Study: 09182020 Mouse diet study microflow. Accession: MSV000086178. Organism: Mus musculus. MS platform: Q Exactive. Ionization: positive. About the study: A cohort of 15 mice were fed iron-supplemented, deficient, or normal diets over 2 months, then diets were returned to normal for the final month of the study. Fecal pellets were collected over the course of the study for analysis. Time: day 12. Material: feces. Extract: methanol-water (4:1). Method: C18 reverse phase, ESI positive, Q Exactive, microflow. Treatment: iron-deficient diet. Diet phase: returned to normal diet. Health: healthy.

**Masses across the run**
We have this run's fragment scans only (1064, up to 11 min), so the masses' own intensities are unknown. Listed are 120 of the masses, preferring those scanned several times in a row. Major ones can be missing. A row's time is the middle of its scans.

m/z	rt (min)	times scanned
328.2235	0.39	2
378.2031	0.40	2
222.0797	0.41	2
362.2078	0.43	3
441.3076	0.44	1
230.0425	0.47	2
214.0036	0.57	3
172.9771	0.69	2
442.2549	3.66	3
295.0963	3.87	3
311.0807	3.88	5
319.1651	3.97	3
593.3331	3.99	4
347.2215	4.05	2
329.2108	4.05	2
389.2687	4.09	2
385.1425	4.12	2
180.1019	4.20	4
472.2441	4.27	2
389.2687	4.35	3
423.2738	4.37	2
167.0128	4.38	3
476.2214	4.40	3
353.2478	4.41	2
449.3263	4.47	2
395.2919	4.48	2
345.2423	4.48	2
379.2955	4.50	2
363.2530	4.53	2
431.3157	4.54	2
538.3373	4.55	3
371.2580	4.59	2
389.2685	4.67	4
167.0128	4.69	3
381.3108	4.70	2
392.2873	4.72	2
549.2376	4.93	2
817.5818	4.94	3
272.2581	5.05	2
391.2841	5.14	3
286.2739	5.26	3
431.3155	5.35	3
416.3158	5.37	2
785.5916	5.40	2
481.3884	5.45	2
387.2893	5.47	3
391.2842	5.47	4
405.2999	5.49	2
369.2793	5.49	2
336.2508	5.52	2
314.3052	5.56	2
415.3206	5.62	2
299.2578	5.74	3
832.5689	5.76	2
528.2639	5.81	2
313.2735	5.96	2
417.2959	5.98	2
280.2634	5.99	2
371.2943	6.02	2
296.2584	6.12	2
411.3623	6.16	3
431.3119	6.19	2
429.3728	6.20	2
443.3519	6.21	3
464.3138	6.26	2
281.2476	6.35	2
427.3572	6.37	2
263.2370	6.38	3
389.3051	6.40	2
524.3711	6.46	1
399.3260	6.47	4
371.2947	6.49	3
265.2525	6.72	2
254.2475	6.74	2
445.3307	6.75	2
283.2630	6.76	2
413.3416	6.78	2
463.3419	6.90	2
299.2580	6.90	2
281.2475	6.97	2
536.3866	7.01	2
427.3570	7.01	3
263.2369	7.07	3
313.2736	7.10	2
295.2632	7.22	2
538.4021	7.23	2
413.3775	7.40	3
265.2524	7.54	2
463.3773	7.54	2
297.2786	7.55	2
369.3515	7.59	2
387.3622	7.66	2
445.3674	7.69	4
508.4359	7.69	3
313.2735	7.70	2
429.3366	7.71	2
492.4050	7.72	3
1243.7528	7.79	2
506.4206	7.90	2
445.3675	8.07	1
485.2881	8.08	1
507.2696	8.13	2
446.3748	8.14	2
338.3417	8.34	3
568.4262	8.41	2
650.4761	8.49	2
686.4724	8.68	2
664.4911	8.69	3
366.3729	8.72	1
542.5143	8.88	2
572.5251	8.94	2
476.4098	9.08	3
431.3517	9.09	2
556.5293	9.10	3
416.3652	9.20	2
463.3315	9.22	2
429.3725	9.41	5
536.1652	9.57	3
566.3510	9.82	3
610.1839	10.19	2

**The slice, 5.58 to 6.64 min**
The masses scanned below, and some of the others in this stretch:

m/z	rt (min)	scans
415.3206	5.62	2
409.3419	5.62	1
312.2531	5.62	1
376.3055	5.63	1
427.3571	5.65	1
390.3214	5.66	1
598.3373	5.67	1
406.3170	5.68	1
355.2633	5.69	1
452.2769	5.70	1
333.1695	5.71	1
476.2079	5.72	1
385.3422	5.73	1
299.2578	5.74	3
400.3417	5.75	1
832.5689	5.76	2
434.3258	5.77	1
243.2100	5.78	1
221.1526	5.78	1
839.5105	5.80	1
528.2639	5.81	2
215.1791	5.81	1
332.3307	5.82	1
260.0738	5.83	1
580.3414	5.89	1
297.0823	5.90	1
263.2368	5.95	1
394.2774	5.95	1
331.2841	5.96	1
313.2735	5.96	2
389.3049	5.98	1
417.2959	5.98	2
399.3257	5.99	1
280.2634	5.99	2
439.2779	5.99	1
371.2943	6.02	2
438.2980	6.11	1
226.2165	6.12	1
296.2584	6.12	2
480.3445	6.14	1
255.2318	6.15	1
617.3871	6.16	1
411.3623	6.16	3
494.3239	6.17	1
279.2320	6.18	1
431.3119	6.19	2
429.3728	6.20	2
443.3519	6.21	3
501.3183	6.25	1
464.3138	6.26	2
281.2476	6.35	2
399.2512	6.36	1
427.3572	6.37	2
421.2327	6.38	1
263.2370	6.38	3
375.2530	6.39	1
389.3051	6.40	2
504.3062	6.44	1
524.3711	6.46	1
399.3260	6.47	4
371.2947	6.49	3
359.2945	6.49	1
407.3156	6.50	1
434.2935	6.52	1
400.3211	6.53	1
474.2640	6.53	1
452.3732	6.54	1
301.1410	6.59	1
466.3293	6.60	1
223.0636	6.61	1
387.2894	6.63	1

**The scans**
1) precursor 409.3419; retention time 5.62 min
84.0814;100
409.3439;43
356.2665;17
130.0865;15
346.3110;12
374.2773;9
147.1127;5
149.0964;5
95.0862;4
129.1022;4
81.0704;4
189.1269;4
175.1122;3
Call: C24H45N2O3+; most likely C24H44N2O3 as [M+H]+. No structure assigned. Class: Carboxylic acids and derivatives.
Fragment ions:
- 409.3439: C24H45N2O3+ precursor
- 346.3110: C23H40NO+ loss of CH5NO2
- 149.0964: C10H13O+
- 147.1127: C6H15N2O2+
- 130.0865: C6H12NO2+
- 129.1022: C6H13N2O+
- 95.0862: C7H11+
- 84.0814: C5H10N+
- 81.0704: C6H9+

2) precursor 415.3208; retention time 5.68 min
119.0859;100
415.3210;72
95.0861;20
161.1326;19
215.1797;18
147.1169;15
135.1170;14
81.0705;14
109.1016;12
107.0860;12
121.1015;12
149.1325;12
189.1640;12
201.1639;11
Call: Composition C27H43O3+; not identified further. Class: Steroids and steroid derivatives.
Fragment ions:
- 415.3210: C27H43O3+ precursor
- 215.1797: C16H23+
- 201.1639: C15H21+
- 189.1640: C14H21+
- 161.1326: C12H17+
- 149.1325: C11H17+
- 147.1169: C11H15+
- 119.0859: C9H11+
- 109.1016: C8H13+
- 107.0860: C8H11+
- 95.0861: C7H11+
- 81.0705: C6H9+

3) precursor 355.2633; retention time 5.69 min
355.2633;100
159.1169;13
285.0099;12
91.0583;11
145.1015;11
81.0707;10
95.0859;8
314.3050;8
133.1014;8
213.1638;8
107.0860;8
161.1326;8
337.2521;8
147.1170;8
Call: Composition C24H35O2+; not identified further. Class: Steroids and steroid derivatives.
Fragment ions:
- 355.2633: C24H35O2+ precursor
- 337.2521: C24H33O+ loss of H2O
- 213.1638: C16H21+
- 161.1326: C12H17+
- 159.1169: C12H15+
- 147.1170: C11H15+
- 145.1015: C11H13+
- 133.1014: C10H13+
- 107.0860: C8H11+
- 95.0859: C7H11+
- 81.0707: C6H9+

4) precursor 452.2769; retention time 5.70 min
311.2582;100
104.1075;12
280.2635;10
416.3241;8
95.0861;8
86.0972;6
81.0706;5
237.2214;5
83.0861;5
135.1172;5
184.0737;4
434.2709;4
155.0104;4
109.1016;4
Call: LPE 16:1, C21H42NO7P, [M+H]+; lysophosphatidylethanolamine by its class-specific fragments.
Fragment ions:
- 311.2582: C19H35O3+
- 280.2635: C18H34NO+
- 237.2214: C16H29O+
- 95.0861: C7H11+
- 83.0861: C6H11+
- 81.0706: C6H9+

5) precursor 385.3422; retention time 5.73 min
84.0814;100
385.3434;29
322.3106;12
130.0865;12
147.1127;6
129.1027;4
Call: C22H45N2O3+; most likely C22H44N2O3 as [M+H]+. No structure assigned. Class: Carboxylic acids and derivatives.
Fragment ions:
- 385.3434: C22H45N2O3+ precursor
- 322.3106: C21H40NO+ loss of CH5NO2
- 147.1127: C6H15N2O2+
- 130.0865: C6H12NO2+
- 84.0814: C5H10N+
Candidates for C22H44N2O3 [M+H]+, with the chance of each:
- 2-amino-6-(hexadecanoylamino)hexanoic acid, CCCCCCCCCCCCCCCC(=O)NCCCCC(N)C(=O)O 0.18
- Lys-C16:0, CCCCCCCCCCCCCCCC(=O)NC(CCCCN)C(=O)O 0.12
- something else 0.70

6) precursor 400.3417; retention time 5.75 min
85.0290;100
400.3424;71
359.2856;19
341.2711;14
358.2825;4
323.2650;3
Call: acylcarnitine; CAR 16:0; C23H45NO4; [M+H]+.
Fragment ions:
- 400.3424: C23H46NO4+ precursor
- 85.0290: C4H5O2+

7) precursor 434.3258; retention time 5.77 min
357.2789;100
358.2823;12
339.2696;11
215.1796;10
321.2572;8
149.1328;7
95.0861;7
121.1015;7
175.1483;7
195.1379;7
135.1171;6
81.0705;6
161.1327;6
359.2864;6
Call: Tentative composition C26H44NO4+.
Fragment ions:
- 357.2789: C24H37O2+ loss of C2H7NO2
- 339.2696: C24H35O+
- 321.2572: C24H33+
- 215.1796: C16H23+
- 195.1379: C12H19O2+
- 175.1483: C13H19+
- 161.1327: C12H17+
- 149.1328: C11H17+
- 95.0861: C7H11+
- 81.0705: C6H9+

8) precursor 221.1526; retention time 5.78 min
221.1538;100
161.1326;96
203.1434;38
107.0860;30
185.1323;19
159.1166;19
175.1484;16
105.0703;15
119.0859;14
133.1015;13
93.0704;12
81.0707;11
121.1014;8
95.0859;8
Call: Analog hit: Walleminone | C=C1CC(O)C(O)C(C)C(=O)CC2C1CC2(C)C | [M+H-H2O]+ | delta -14.0157 | -CH2. 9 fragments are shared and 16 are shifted. Ion formula C14H21O2+. Treat the relationship as a lead only.
Fragment ions:
- 221.1538: C14H21O2+ precursor
- 203.1434: C14H19O+ loss of H2O
- 185.1323: C14H17+ loss of 2 H2O
- 175.1484: C13H19+ loss of CH2O2
- 161.1326: C12H17+ loss of C2H4O2
- 159.1166: C12H15+ loss of C2H6O2
- 133.1015: C10H13+ loss of C4H8O2
- 119.0859: C9H11+
- 107.0860: C8H11+
- 105.0703: C8H9+
- 95.0859: C7H11+
- 93.0704: C7H9+
- 81.0707: C6H9+

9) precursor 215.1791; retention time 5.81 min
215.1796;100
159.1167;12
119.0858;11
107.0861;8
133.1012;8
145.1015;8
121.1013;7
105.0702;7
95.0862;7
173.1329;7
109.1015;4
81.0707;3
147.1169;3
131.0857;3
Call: Composition C16H23+; not identified further.
Fragment ions:
- 215.1796: C16H23+ precursor
- 173.1329: C13H17+ loss of C3H6
- 159.1167: C12H15+ loss of C4H8
- 147.1169: C11H15+ loss of C5H8
- 145.1015: C11H13+ loss of C5H10
- 133.1012: C10H13+ loss of C6H10
- 131.0857: C10H11+ loss of C6H12
- 119.0858: C9H11+ loss of C7H12
- 109.1015: C8H13+
- 107.0861: C8H11+
- 105.0702: C8H9+
- 95.0862: C7H11+
- 81.0707: C6H9+

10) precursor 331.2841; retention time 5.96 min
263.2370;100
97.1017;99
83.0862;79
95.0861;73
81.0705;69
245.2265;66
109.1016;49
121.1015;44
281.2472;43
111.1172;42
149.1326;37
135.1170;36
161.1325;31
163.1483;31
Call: C19H39O4+; most likely C19H38O4 as [M+H]+. No structure assigned. Class: Fatty Acyls.
Fragment ions:
- 281.2472: C18H33O2+
- 263.2370: C18H31O+
- 245.2265: C18H29+
- 163.1483: C12H19+
- 161.1325: C12H17+
- 149.1326: C11H17+
- 111.1172: C8H15+
- 109.1016: C8H13+
- 97.1017: C7H13+
- 95.0861: C7H11+
- 83.0862: C6H11+
- 81.0705: C6H9+
Candidates for C19H38O4 [M+H]+, with the chance of each:
- methyl 10,18-dihydroxyoctadecanoate, COC(=O)CCCCCCCCC(O)CCCCCCCCO 0.17
- methyl 9,18-dihydroxyoctadecanoate, COC(=O)CCCCCCCC(O)CCCCCCCCCO 0.16
- methyl 9,10-dihydroxyoctadecanoate, CCCCCCCCC(O)C(O)CCCCCCCC(=O)OC 0.06
- something else 0.61

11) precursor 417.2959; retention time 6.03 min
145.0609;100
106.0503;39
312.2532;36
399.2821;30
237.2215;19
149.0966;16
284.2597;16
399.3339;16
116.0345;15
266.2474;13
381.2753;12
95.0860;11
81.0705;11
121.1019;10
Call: C21H41N2O6+; most likely C21H40N2O6 as [M+H]+. No structure assigned. Class: Carboxylic acids and derivatives.
Fragment ions:
- 381.2753: C21H37N2O4+ loss of 2 H2O
- 312.2532: C18H34NO3+
- 284.2597: C17H34NO2+
- 237.2215: C16H29O+
- 149.0966: C10H13O+
- 145.0609: C5H9N2O3+
- 116.0345: C4H6NO3+
- 106.0503: C3H8NO3+
- 95.0860: C7H11+
- 81.0705: C6H9+
Candidates for C21H40N2O6 [M+H]+, with the chance of each:
- CCCCCCCCCCCCCC(O)CC(=O)NCC(=O)NC(CO)C(=O)O (in silico) 0.15
- CC(C)CCCCCCCCCCC(O)CC(=O)NCC(=O)NC(CO)C(=O)O (in silico) 0.06
- something else 0.79

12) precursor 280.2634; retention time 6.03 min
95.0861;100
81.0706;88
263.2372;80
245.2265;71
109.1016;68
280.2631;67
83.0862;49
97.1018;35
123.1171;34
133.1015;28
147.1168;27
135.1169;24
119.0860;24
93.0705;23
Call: Composition C18H34NO+; not identified further. Class: Fatty Acyls.
Fragment ions:
- 280.2631: C18H34NO+ precursor
- 263.2372: C18H31O+ loss of NH3
- 245.2265: C18H29+ loss of H2O + NH3
- 147.1168: C11H15+
- 133.1015: C10H13+
- 123.1171: C9H15+
- 119.0860: C9H11+
- 109.1016: C8H13+
- 97.1018: C7H13+
- 95.0861: C7H11+
- 93.0705: C7H9+
- 83.0862: C6H11+
- 81.0706: C6H9+

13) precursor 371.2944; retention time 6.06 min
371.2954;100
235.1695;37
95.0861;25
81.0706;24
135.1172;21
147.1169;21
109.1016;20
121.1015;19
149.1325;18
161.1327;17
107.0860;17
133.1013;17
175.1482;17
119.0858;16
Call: Composition C25H39O2+; not identified further. Class: Steroids and steroid derivatives.
Fragment ions:
- 371.2954: C25H39O2+ precursor
- 235.1695: C15H23O2+
- 175.1482: C13H19+
- 161.1327: C12H17+
- 149.1325: C11H17+
- 147.1169: C11H15+
- 133.1013: C10H13+
- 119.0858: C9H11+
- 109.1016: C8H13+
- 107.0860: C8H11+
- 95.0861: C7H11+
- 81.0706: C6H9+

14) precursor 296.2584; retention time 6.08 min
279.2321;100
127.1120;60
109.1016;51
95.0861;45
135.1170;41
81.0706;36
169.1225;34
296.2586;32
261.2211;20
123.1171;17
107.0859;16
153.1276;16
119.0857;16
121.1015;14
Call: Composition C18H34NO2+; not identified further.
Fragment ions:
- 296.2586: C18H34NO2+ precursor
- 279.2321: C18H31O2+ loss of NH3
- 261.2211: C18H29O+ loss of H2O + NH3
- 169.1225: C10H17O2+
- 153.1276: C10H17O+
- 127.1120: C8H15O+
- 123.1171: C9H15+
- 119.0857: C9H11+
- 109.1016: C8H13+
- 107.0859: C8H11+
- 95.0861: C7H11+
- 81.0706: C6H9+

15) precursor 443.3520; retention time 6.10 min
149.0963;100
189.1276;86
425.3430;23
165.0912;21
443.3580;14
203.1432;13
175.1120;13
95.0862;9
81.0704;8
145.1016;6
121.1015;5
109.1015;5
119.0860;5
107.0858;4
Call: Composition C29H47O3+; not identified further.
Fragment ions:
- 443.3580: C29H47O3+ precursor
- 425.3430: C29H45O2+ loss of H2O
- 203.1432: C14H19O+
- 189.1276: C13H17O+
- 175.1120: C12H15O+
- 165.0912: C10H13O2+
- 149.0963: C10H13O+
- 145.1016: C11H13+
- 119.0860: C9H11+
- 109.1015: C8H13+
- 107.0858: C8H11+
- 95.0862: C7H11+
- 81.0704: C6H9+

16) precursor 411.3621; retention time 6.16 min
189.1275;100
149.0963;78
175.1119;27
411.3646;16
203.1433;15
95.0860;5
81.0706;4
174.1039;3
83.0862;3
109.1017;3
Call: Composition C29H47O+; not identified further. Class: Prenol lipids.
Fragment ions:
- 411.3646: C29H47O+ precursor
- 203.1433: C14H19O+
- 189.1275: C13H17O+
- 175.1119: C12H15O+
- 149.0963: C10H13O+
- 95.0860: C7H11+

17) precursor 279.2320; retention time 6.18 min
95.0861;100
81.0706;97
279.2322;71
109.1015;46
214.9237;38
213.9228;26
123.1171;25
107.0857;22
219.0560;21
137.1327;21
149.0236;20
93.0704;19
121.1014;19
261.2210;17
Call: Likely the lipid FA 18:3 (C18H30O2, [M+H]+).
Fragment ions:
- 279.2322: C18H31O2+ precursor
- 261.2210: C18H29O+ loss of H2O
- 137.1327: C10H17+
- 123.1171: C9H15+
- 109.1015: C8H13+
- 107.0857: C8H11+
- 95.0861: C7H11+
- 93.0704: C7H9+
- 81.0706: C6H9+

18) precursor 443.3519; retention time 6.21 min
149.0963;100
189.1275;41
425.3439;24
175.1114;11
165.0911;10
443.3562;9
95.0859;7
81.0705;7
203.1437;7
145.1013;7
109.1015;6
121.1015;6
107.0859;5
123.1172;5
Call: Composition C29H47O3+; not identified further.
Fragment ions:
- 443.3562: C29H47O3+ precursor
- 425.3439: C29H45O2+ loss of H2O
- 203.1437: C14H19O+
- 189.1275: C13H17O+
- 175.1114: C12H15O+
- 165.0911: C10H13O2+
- 149.0963: C10H13O+
- 145.1013: C11H13+
- 123.1172: C9H15+
- 109.1015: C8H13+
- 107.0859: C8H11+
- 95.0859: C7H11+
- 81.0705: C6H9+

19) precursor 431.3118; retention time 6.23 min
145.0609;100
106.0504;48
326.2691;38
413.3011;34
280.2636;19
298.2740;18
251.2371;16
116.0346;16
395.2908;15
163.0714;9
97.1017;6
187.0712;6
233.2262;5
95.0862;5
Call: C22H43N2O6+; most likely C22H42N2O6 as [M+H]+. No structure assigned. Class: Carboxylic acids and derivatives.
Fragment ions:
- 413.3011: C22H41N2O5+ loss of H2O
- 395.2908: C22H39N2O4+ loss of 2 H2O
- 326.2691: C19H36NO3+
- 298.2740: C18H36NO2+
- 280.2636: C18H34NO+
- 251.2371: C17H31O+
- 233.2262: C17H29+
- 187.0712: C7H11N2O4+
- 163.0714: C5H11N2O4+
- 145.0609: C5H9N2O3+
- 116.0346: C4H6NO3+
- 106.0504: C3H8NO3+
- 97.1017: C7H13+
- 95.0862: C7H11+

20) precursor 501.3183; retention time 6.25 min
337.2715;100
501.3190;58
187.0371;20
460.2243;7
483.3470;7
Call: Tentative composition C28H46NaO6+.
Fragment ions:
- 501.3190: C28H46NaO6+ precursor
- 337.2715: C19H38NaO3+
- 187.0371: C9H8NaO3+

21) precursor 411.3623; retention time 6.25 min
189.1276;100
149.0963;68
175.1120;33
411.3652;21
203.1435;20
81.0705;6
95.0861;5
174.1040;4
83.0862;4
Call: Composition C29H47O+; not identified further. Class: Prenol lipids.
Fragment ions:
- 411.3652: C29H47O+ precursor
- 203.1435: C14H19O+
- 189.1276: C13H17O+
- 175.1120: C12H15O+
- 149.0963: C10H13O+
- 95.0861: C7H11+
- 81.0705: C6H9+

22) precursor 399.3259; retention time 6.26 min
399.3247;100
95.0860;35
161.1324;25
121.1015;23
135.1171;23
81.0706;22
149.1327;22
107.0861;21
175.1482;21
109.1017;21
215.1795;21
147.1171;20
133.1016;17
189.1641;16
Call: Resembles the [M+H-2H2O]+ spectrum of ChenoDeoxyCholic acid (CC(CCC(=O)O)C1CCC2C3C(O)CC4CC(O)CCC4(C)C3CCC12C, m/z 357.2788); the precursor differs by +C3H6. 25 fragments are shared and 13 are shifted. That gives C27H43O2+.
Fragment ions:
- 399.3247: C27H43O2+ precursor
- 215.1795: C16H23+
- 189.1641: C14H21+
- 175.1482: C13H19+
- 161.1324: C12H17+
- 149.1327: C11H17+
- 147.1171: C11H15+
- 133.1016: C10H13+
- 109.1017: C8H13+
- 107.0861: C8H11+
- 95.0860: C7H11+
- 81.0706: C6H9+

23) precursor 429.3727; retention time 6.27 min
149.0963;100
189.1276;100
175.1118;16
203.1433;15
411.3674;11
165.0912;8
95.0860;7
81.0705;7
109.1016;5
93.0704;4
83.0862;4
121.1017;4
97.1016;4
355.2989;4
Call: Composition C29H49O2+; not identified further. Class: Prenol lipids.
Fragment ions:
- 203.1433: C14H19O+
- 189.1276: C13H17O+
- 175.1118: C12H15O+
- 165.0912: C10H13O2+
- 149.0963: C10H13O+
- 109.1016: C8H13+
- 95.0860: C7H11+
- 81.0705: C6H9+

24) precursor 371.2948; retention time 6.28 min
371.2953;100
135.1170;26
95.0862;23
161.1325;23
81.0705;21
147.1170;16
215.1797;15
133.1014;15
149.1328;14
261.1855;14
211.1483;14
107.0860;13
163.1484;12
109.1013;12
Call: Composition C25H39O2+; not identified further. Class: Steroids and steroid derivatives.
Fragment ions:
- 371.2953: C25H39O2+ precursor
- 261.1855: C17H25O2+
- 215.1797: C16H23+
- 211.1483: C16H19+
- 163.1484: C12H19+
- 161.1325: C12H17+
- 149.1328: C11H17+
- 147.1170: C11H15+
- 133.1014: C10H13+
- 109.1013: C8H13+
- 107.0860: C8H11+
- 95.0862: C7H11+
- 81.0705: C6H9+

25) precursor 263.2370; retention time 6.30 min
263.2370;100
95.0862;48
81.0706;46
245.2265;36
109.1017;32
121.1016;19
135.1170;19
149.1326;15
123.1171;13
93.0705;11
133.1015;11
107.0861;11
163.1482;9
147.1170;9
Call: Composition C18H31O+; not identified further. Class: Fatty Acyls.
Fragment ions:
- 263.2370: C18H31O+ precursor
- 245.2265: C18H29+ loss of H2O
- 163.1482: C12H19+
- 149.1326: C11H17+
- 147.1170: C11H15+
- 133.1015: C10H13+
- 123.1171: C9H15+
- 109.1017: C8H13+
- 107.0861: C8H11+
- 95.0862: C7H11+
- 93.0705: C7H9+
- 81.0706: C6H9+

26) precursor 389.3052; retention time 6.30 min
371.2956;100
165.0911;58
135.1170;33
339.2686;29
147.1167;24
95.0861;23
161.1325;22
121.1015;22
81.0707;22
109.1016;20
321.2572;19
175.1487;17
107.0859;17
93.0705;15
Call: Composition C25H41O3+; not identified further. Class: Steroids and steroid derivatives.
Fragment ions:
- 371.2956: C25H39O2+ loss of H2O
- 339.2686: C24H35O+
- 321.2572: C24H33+
- 175.1487: C13H19+
- 165.0911: C10H13O2+
- 161.1325: C12H17+
- 147.1167: C11H15+
- 109.1016: C8H13+
- 107.0859: C8H11+
- 95.0861: C7H11+
- 93.0705: C7H9+
- 81.0707: C6H9+

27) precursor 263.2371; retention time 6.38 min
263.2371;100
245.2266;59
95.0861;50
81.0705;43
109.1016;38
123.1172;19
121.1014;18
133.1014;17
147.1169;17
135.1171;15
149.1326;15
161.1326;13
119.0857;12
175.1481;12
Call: Composition C18H31O+; not identified further. Class: Fatty Acyls.
Fragment ions:
- 263.2371: C18H31O+ precursor
- 245.2266: C18H29+ loss of H2O
- 175.1481: C13H19+ loss of C5H12O
- 161.1326: C12H17+
- 149.1326: C11H17+
- 147.1169: C11H15+
- 133.1014: C10H13+
- 123.1172: C9H15+
- 119.0857: C9H11+
- 109.1016: C8H13+
- 95.0861: C7H11+
- 81.0705: C6H9+

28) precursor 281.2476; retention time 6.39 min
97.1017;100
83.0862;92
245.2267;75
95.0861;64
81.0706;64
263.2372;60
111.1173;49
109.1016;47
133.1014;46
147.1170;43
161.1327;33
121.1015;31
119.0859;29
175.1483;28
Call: Composition C18H33O2+; not identified further. Class: Fatty Acyls.
Fragment ions:
- 263.2372: C18H31O+ loss of H2O
- 245.2267: C18H29+ loss of 2 H2O
- 147.1170: C11H15+
- 133.1014: C10H13+
- 119.0859: C9H11+
- 111.1173: C8H15+
- 109.1016: C8H13+
- 97.1017: C7H13+
- 95.0861: C7H11+
- 83.0862: C6H11+
- 81.0706: C6H9+

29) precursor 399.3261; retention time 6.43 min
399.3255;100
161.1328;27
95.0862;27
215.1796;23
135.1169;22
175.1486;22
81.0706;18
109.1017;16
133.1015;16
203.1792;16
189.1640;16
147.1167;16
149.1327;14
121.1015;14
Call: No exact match. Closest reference: ChenoDeoxyCholic acid, CC(CCC(=O)O)C1CCC2C3C(O)CC4CC(O)CCC4(C)C3CCC12C ([M+H-2H2O]+ 357.2788), shifted by +42.0470 (+C3H6). (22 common, 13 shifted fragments) Ion formula C27H43O2+. The formula is firmer than the structure.
Fragment ions:
- 399.3255: C27H43O2+ precursor
- 215.1796: C16H23+
- 203.1792: C15H23+
- 189.1640: C14H21+
- 175.1486: C13H19+
- 161.1328: C12H17+
- 149.1327: C11H17+
- 147.1167: C11H15+
- 133.1015: C10H13+
- 109.1017: C8H13+
- 95.0862: C7H11+
- 81.0706: C6H9+

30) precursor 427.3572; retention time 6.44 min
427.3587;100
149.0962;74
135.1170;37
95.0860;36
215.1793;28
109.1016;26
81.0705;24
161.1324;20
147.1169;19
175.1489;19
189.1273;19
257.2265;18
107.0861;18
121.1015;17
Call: Composition C29H47O2+; not identified further. Class: Steroids and steroid derivatives.
Fragment ions:
- 427.3587: C29H47O2+ precursor
- 257.2265: C19H29+
- 215.1793: C16H23+
- 189.1273: C13H17O+
- 175.1489: C13H19+
- 161.1324: C12H17+
- 149.0962: C10H13O+
- 147.1169: C11H15+
- 109.1016: C8H13+
- 107.0861: C8H11+
- 95.0860: C7H11+
- 81.0705: C6H9+

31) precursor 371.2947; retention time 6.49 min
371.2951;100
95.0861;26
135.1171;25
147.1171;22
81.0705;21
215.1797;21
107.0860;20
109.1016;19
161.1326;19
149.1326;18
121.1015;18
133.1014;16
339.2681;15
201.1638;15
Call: Composition C25H39O2+; not identified further. Class: Steroids and steroid derivatives.
Fragment ions:
- 371.2951: C25H39O2+ precursor
- 339.2681: C24H35O+ loss of CH4O
- 215.1797: C16H23+
- 201.1638: C15H21+
- 161.1326: C12H17+
- 149.1326: C11H17+
- 147.1171: C11H15+
- 133.1014: C10H13+
- 109.1016: C8H13+
- 107.0860: C8H11+
- 95.0861: C7H11+
- 81.0705: C6H9+

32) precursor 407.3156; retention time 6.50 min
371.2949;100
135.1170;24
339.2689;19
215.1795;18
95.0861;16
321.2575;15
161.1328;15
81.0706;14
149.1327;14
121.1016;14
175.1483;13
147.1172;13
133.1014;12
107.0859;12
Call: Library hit: Methyl Deoxycholate; C25H42O4; [M+H]+; CC12CCC(O)CC1CCC1C2CC(O)C2(C)C(C(C)CCC(=O)OC)CCC12. Compound class: Steroids and steroid derivatives.
Fragment ions:
- 371.2949: C25H39O2+ loss of 2 H2O
- 339.2689: C24H35O+
- 321.2575: C24H33+
- 215.1795: C16H23+
- 175.1483: C13H19+
- 161.1328: C12H17+
- 149.1327: C11H17+
- 147.1172: C11H15+
- 133.1014: C10H13+
- 107.0859: C8H11+
- 95.0861: C7H11+
- 81.0706: C6H9+

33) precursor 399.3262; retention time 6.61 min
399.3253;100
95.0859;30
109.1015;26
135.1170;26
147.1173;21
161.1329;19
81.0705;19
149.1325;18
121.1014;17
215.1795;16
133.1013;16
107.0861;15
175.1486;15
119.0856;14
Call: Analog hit: ChenoDeoxyCholic acid | CC(CCC(=O)O)C1CCC2C3C(O)CC4CC(O)CCC4(C)C3CCC12C | [M+H-2H2O]+ | delta +42.0470 | +C3H6. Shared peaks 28, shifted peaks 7. Ion formula C27H43O2+. The link is tentative.
Fragment ions:
- 399.3253: C27H43O2+ precursor
- 215.1795: C16H23+
- 175.1486: C13H19+
- 161.1329: C12H17+
- 149.1325: C11H17+
- 147.1173: C11H15+
- 133.1013: C10H13+
- 119.0856: C9H11+
- 109.1015: C8H13+
- 107.0861: C8H11+
- 95.0859: C7H11+
- 81.0705: C6H9+

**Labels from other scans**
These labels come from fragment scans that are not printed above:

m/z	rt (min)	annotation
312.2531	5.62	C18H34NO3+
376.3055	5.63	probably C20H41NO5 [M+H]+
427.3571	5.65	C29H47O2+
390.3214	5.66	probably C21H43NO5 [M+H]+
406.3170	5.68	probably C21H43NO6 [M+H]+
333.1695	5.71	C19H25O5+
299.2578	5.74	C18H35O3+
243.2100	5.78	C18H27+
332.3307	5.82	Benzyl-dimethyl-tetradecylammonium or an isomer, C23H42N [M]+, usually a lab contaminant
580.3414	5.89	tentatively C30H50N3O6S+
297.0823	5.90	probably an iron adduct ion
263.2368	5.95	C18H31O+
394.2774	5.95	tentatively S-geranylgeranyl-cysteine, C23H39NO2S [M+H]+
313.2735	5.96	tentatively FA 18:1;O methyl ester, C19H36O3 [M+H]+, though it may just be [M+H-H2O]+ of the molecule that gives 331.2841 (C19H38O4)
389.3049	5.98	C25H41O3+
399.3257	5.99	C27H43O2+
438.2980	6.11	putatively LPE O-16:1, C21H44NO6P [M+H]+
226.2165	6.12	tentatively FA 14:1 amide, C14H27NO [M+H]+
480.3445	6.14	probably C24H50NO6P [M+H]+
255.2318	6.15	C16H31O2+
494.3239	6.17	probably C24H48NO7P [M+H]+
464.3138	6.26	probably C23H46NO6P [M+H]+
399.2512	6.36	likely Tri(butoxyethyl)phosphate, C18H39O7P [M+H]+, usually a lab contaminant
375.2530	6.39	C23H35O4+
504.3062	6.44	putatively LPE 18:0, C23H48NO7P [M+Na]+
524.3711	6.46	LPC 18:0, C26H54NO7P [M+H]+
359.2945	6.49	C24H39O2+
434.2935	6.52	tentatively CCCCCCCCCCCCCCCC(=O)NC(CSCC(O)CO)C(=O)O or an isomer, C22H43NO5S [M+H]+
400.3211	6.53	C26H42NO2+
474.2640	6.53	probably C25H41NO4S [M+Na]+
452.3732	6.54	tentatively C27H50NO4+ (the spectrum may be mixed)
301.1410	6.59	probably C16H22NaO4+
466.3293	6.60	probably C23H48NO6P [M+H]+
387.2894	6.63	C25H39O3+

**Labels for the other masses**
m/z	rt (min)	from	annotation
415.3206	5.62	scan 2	C27H43O3+
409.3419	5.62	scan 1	probably C24H44N2O3 [M+H]+
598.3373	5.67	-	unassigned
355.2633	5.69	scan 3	C24H35O2+
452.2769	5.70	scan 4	LPE 16:1, C21H42NO7P [M+H]+
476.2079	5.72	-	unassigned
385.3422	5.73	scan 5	probably C22H44N2O3 [M+H]+
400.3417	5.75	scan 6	CAR 16:0, C23H45NO4 [M+H]+
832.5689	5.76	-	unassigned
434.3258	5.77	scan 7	tentatively C26H44NO4+
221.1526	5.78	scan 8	C14H21O2+
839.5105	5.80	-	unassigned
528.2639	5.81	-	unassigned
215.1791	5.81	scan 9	C16H23+
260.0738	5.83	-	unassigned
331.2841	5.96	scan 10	probably C19H38O4 [M+H]+
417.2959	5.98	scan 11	probably C21H40N2O6 [M+H]+
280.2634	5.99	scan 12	C18H34NO+
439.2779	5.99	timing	probably [M+Na]+ of the molecule that gives 417.2959 (C21H40N2O6)
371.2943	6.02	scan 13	C25H39O2+
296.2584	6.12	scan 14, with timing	probably [M+NH4]+ of the molecule that gives 279.2320 (likely FA 18:3)
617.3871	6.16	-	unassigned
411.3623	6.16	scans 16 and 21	C29H47O+
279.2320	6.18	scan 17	likely FA 18:3, C18H30O2 [M+H]+
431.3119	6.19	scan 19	probably C22H42N2O6 [M+H]+
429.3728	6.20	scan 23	C29H49O2+
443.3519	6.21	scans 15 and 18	C29H47O3+
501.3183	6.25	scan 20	tentatively C28H46NaO6+
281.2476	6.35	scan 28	C18H33O2+
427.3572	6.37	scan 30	C29H47O2+
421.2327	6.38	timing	probably [M+Na]+ of the molecule that gives 399.2512 (likely Tri(butoxyethyl)phosphate), usually a lab contaminant
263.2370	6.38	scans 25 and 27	C18H31O+
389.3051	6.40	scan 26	C25H41O3+
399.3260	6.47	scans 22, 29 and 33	C27H43O2+
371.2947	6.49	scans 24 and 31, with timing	probably [M+H-2H2O]+ of the molecule that gives 407.3156 (putatively Methyl Deoxycholate)
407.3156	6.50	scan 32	putatively Methyl Deoxycholate, C25H42O4 [M+H]+
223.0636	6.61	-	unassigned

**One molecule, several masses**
- At 5.98 min, 2 masses probably come from one molecule, C21H40N2O6: 417.2959 [M+H]+ and 439.2779 [M+Na]+.
- At 6.18 min, 2 masses probably come from one molecule, likely FA 18:3 (C18H30O2): 279.2320 [M+H]+ and 296.2584 [M+NH4]+.
- At 6.36 min, 2 masses probably come from one molecule, likely Tri(butoxyethyl)phosphate (C18H39O7P), usually a lab contaminant: 399.2512 [M+H]+ and 421.2327 [M+Na]+.
- At 6.50 min, 2 masses probably come from one molecule, putatively Methyl Deoxycholate (C25H42O4): 407.3156 [M+H]+ and 371.2947 [M+H-2H2O]+.